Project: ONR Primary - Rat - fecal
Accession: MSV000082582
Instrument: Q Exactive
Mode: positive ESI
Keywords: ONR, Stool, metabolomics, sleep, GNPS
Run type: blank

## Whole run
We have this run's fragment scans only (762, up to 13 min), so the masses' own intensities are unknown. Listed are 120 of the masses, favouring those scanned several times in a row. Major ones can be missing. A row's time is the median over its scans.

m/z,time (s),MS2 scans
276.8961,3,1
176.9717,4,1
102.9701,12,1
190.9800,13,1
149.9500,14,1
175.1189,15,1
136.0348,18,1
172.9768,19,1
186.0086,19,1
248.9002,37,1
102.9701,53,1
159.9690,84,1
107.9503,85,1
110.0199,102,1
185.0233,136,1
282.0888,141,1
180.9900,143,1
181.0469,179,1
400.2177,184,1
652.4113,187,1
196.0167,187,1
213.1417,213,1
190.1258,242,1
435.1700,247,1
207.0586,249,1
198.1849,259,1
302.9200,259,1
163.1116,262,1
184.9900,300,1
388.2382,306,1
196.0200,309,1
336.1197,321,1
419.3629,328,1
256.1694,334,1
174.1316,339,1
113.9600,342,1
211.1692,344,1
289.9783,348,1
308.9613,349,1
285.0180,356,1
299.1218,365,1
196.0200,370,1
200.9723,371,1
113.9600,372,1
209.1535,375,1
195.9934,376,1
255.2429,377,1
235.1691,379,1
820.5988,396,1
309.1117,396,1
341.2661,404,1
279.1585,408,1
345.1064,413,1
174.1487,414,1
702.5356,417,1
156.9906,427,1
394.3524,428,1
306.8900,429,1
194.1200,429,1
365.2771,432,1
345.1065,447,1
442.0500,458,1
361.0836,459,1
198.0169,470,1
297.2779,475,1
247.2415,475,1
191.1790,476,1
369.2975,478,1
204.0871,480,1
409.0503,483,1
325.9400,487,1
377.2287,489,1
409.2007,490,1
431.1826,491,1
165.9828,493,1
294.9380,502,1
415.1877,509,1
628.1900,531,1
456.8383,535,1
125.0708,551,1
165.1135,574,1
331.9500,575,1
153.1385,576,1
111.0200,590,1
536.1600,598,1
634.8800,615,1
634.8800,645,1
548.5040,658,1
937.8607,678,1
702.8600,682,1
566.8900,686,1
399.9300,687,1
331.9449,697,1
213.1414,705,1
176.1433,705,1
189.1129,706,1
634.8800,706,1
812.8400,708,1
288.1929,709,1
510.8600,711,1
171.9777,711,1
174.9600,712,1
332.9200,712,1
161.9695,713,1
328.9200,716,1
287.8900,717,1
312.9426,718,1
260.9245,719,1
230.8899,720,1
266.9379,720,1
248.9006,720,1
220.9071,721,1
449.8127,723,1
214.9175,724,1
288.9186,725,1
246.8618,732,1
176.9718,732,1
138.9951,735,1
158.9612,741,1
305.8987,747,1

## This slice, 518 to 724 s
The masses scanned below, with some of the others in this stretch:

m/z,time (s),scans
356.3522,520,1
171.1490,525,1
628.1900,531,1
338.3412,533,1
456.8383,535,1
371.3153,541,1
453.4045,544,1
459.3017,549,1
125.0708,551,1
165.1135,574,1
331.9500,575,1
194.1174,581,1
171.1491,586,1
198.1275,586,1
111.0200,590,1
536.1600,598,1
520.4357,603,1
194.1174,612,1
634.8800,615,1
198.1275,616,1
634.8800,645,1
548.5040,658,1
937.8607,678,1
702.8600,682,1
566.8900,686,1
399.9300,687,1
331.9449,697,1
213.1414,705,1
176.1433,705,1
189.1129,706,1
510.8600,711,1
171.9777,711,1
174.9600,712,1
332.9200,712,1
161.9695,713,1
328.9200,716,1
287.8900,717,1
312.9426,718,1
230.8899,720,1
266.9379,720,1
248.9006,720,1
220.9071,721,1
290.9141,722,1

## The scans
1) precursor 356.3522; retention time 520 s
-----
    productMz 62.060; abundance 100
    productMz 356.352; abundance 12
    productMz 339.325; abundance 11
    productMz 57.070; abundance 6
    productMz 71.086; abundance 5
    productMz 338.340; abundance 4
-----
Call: [M+H]+ of NAE 20:0, C22H45NO2 (rule-based lipid annotation).
Fragment ions: 57.070 C4H9+ | 62.060 C2H8NO+ | 71.086 C5H11+ | 339.325 C22H43O2+ loss of NH3 | 356.352 C22H46NO2+ precursor

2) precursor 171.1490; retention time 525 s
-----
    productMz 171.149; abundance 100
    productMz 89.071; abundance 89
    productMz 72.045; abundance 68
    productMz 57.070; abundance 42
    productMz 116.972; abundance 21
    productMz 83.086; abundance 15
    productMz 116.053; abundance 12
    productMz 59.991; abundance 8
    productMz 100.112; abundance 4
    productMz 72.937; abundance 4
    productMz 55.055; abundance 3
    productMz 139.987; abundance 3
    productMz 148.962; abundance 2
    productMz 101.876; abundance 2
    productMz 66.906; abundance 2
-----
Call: Likely formula C9H18N2O ([M+H]+, ion C9H19N2O+). (p = 0.91).
Possible structures for C9H18N2O [M+H]+ (probability): 3-Cyclohexyl-1,1-dimethylurea, CN(C)C(=O)NC1CCCCC1 (26%) | not listed (74%)
Fragment ions: 57.070 C4H9+ | 72.045 C3H6NO+ loss of C6H13N | 83.086 C6H11+ loss of C3H8N2O | 89.071 C3H9N2O+ loss of C6H10 | 100.112 C6H14N+ loss of C3H5NO | 171.149 C9H19N2O+ precursor

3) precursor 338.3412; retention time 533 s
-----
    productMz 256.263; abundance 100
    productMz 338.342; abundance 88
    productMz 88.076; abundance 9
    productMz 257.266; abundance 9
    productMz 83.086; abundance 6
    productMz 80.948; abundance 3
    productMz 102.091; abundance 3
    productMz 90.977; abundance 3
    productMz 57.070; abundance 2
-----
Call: Likely N-cyclohexylhexadecanamide, CCCCCCCCCCCCCCCC(=O)NC1CCCCC1 or a close isomer (C22H43NO, [M+H]+). (p = 0.74). Class: Fatty Acyls.
Fragment ions: 83.086 C6H11+ | 88.076 C4H10NO+ | 256.263 C16H34NO+ loss of C6H10 | 338.342 C22H44NO+ precursor

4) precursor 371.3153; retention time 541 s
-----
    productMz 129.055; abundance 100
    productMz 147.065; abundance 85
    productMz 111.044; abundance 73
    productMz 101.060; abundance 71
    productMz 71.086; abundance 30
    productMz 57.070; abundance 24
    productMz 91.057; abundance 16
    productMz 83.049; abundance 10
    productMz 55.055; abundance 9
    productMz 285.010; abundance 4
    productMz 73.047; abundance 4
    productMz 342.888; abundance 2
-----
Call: Di(2-ethylhexyl) adipate, C22H42O4, [M+H]+, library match (level 2). SMILES CCCCC(CC)COC(=O)CCCCC(=O)OCC(CC)CCCC Regioisomers cannot be ruled out by MS2.
Fragment ions: 55.055 C4H7+ | 57.070 C4H9+ | 71.086 C5H11+ | 83.049 C5H7O+ | 101.060 C5H9O2+ | 111.044 C6H7O2+ | 129.055 C6H9O3+ | 147.065 C6H11O4+

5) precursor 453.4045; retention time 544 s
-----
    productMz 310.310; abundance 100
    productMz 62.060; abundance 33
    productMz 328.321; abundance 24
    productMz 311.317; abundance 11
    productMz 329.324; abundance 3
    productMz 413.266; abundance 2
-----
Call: C27H53N2O3+ fits the precursor's mass; [M+H]+ of C27H52N2O3. Structure not assigned.
Fragment ions: 62.060 C2H8NO+ | 310.310 C20H40NO+ | 328.321 C20H42NO2+

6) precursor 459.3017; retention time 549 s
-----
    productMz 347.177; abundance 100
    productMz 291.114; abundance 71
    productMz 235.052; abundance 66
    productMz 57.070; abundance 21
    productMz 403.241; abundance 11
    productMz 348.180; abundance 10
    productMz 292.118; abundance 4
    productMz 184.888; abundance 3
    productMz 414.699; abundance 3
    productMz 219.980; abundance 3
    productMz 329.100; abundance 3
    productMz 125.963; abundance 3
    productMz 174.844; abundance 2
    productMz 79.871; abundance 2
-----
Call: Likely formula C28H43O3P ([M+H]+, ion C28H44O3P+). (p = 0.90). Class: Benzene and substituted derivatives.
Possible structures for C28H43O3P [M+H]+ (probability): bis(2,4-ditert-butylphenyl) hydrogen phosphite, CC(C)(C)c1ccc(OP(O)Oc2ccc(C(C)(C)C)cc2C(C)(C)C)c(C(C)(C)C)c1 (49%) | bis(3,5-ditert-butylphenyl) hydrogen phosphite, CC(C)(C)c1cc(OP(O)Oc2cc(C(C)(C)C)cc(C(C)(C)C)c2)cc(C(C)(C)C)c1 (3%) | bis(3,4-ditert-butylphenyl) hydrogen phosphite, CC(C)(C)c1ccc(OP(O)Oc2ccc(C(C)(C)C)c(C(C)(C)C)c2)cc1C(C)(C)C (3%) | not listed (45%)
Fragment ions: 57.070 C4H9+ | 235.052 C12H12O3P+ | 291.114 C16H20O3P+ | 347.177 C20H28O3P+ | 403.241 C24H36O3P+ loss of C4H8

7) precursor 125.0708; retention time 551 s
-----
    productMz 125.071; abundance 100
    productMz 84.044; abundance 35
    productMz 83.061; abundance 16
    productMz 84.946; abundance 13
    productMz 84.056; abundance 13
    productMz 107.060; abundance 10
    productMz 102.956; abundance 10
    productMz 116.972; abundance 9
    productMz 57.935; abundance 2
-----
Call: Ion formula C6H9N2O+; adduct and structure open. (p = 0.99).
Fragment ions: 83.061 C4H7N2+ loss of C2H2O | 84.044 C4H6NO+ loss of C2H3N | 107.060 C6H7N2+ loss of H2O | 125.071 C6H9N2O+ precursor

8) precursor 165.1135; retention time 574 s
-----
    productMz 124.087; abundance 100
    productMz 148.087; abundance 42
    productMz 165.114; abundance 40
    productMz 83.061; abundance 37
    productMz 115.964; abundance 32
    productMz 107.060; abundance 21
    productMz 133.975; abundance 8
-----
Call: Ion formula C8H13N4+; adduct and structure open. (p = 1.00).
Fragment ions: 83.061 C4H7N2+ loss of C4H6N2 | 107.060 C6H7N2+ loss of C2H6N2 | 124.087 C6H10N3+ loss of C2H3N | 148.087 C8H10N3+ loss of NH3 | 165.114 C8H13N4+ precursor

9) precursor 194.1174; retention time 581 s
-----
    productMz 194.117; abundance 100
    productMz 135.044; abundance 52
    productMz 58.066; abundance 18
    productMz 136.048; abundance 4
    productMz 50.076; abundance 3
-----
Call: Likely formula C11H15NO2 ([M+H]+, ion C11H16NO2+). (p = 0.90).
Possible structures for C11H15NO2 [M+H]+ (probability): 1,3-Benzodioxolylbutanamine, CCC(N)Cc1ccc2c(c1)OCO2 (24%) | 3-[[ethyl(methyl)amino]methyl]benzoic acid, CCN(C)Cc1cccc(C(=O)O)c1 (5%) | not listed (71%)
Fragment ions: 58.066 C3H8N+ | 135.044 C8H7O2+ loss of C3H9N | 194.117 C11H16NO2+ precursor

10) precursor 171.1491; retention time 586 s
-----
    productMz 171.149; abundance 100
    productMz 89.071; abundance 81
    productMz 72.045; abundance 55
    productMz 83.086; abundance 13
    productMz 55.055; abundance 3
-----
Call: Likely formula C9H18N2O ([M+H]+, ion C9H19N2O+). (p = 0.91).
Possible structures for C9H18N2O [M+H]+ (probability): 3-Cyclohexyl-1,1-dimethylurea, CN(C)C(=O)NC1CCCCC1 (28%) | not listed (72%)
Fragment ions: 72.045 C3H6NO+ loss of C6H13N | 83.086 C6H11+ loss of C3H8N2O | 89.071 C3H9N2O+ loss of C6H10 | 171.149 C9H19N2O+ precursor

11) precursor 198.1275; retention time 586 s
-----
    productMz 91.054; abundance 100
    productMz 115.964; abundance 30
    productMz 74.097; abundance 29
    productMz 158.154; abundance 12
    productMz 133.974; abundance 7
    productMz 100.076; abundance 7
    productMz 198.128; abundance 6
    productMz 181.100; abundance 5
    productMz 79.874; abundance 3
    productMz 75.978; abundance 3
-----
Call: Ion formula C14H16N+; adduct and structure open. (p = 1.00). Class: Benzene and substituted derivatives.
Fragment ions: 91.054 C7H7+ | 198.128 C14H16N+ precursor

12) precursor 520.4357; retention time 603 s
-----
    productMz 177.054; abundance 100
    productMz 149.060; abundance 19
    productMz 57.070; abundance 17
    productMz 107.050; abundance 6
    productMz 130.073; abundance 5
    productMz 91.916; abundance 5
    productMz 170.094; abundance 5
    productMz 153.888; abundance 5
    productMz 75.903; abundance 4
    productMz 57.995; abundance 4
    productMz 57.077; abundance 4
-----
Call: Likely formula C32H54O4 ([M+NH4]+, ion C32H58NO4+). (p = 0.96).
Fragment ions: 57.070 C4H9+ | 107.050 C7H7O+ | 149.060 C9H9O2+ | 177.054 C10H9O3+

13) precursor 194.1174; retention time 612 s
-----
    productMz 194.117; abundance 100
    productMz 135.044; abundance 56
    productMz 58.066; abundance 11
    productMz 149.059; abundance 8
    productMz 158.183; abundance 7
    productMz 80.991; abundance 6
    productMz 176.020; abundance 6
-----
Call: Likely formula C11H15NO2 ([M+H]+, ion C11H16NO2+). (p = 0.94).
Possible structures for C11H15NO2 [M+H]+ (probability): 1,3-Benzodioxolylbutanamine, CCC(N)Cc1ccc2c(c1)OCO2 (9%) | CNC(C)Cc1cccc(C(=O)O)c1 (in silico) (4%) | not listed (87%)
Fragment ions: 58.066 C3H8N+ | 135.044 C8H7O2+ loss of C3H9N | 149.059 C9H9O2+ loss of C2H7N | 194.117 C11H16NO2+ precursor

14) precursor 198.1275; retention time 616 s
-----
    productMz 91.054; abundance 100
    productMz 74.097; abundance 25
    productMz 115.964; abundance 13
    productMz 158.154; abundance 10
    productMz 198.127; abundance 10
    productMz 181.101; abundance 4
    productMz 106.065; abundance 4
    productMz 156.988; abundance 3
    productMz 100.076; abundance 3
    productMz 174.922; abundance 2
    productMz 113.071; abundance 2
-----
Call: Ion formula C14H16N+; adduct and structure open. (p = 1.00). Class: Benzene and substituted derivatives.
Fragment ions: 91.054 C7H7+ | 181.101 C14H13+ loss of NH3 | 198.127 C14H16N+ precursor

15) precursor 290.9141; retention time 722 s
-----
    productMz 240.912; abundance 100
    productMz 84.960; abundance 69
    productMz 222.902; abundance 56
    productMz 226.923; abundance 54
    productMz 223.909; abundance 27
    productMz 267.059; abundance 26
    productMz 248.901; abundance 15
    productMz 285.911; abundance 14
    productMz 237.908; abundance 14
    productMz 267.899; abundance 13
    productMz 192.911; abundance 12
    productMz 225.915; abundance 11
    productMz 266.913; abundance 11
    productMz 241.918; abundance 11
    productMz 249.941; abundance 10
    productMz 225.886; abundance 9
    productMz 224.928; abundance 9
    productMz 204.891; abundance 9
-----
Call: Likely inorganic or metal-containing ion. (p = 0.80)

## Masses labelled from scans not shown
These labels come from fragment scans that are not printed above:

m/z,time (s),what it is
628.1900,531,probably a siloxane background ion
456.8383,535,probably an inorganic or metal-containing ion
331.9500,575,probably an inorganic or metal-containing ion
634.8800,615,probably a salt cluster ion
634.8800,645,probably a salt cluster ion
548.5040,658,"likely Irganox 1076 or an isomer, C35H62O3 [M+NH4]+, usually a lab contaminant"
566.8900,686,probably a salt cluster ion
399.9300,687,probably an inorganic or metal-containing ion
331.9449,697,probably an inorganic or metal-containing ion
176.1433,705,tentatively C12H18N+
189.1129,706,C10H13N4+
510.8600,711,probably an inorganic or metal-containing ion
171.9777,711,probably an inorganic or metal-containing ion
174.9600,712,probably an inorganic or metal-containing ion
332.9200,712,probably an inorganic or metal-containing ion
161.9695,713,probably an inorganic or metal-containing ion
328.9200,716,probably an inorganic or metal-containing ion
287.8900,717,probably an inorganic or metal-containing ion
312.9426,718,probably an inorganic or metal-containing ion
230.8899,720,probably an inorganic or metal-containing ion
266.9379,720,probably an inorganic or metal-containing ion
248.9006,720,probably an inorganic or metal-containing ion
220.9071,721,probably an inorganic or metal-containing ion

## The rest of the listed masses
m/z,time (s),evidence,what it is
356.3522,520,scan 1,"NAE 20:0, C22H45NO2 [M+H]+"
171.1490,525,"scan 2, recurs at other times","probably C9H18N2O [M+H]+ (perhaps background, or a peak's tail)"
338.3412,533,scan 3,"likely N-cyclohexylhexadecanamide or an isomer, C22H43NO [M+H]+, usually a lab contaminant"
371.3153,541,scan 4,"putatively Di(2-ethylhexyl) adipate, C22H42O4 [M+H]+, usually a lab contaminant"
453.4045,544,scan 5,probably C27H52N2O3 [M+H]+
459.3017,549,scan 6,probably C28H43O3P [M+H]+
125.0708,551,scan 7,C6H9N2O+
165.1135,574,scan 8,C8H13N4+
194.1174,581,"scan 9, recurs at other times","probably C11H15NO2 [M+H]+ (perhaps background, or a peak's tail)"
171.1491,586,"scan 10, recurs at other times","probably C9H18N2O [M+H]+ (perhaps background, or a peak's tail)"
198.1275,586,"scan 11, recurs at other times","C14H16N+ (perhaps background, or a peak's tail)"
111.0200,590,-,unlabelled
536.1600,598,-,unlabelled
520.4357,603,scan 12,probably C32H54O4 [M+NH4]+
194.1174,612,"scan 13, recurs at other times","probably C11H15NO2 [M+H]+ (perhaps background, or a peak's tail)"
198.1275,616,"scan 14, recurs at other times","C14H16N+ (perhaps background, or a peak's tail)"
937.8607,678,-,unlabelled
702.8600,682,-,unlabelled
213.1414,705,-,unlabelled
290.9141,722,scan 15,probably an inorganic or metal-containing ion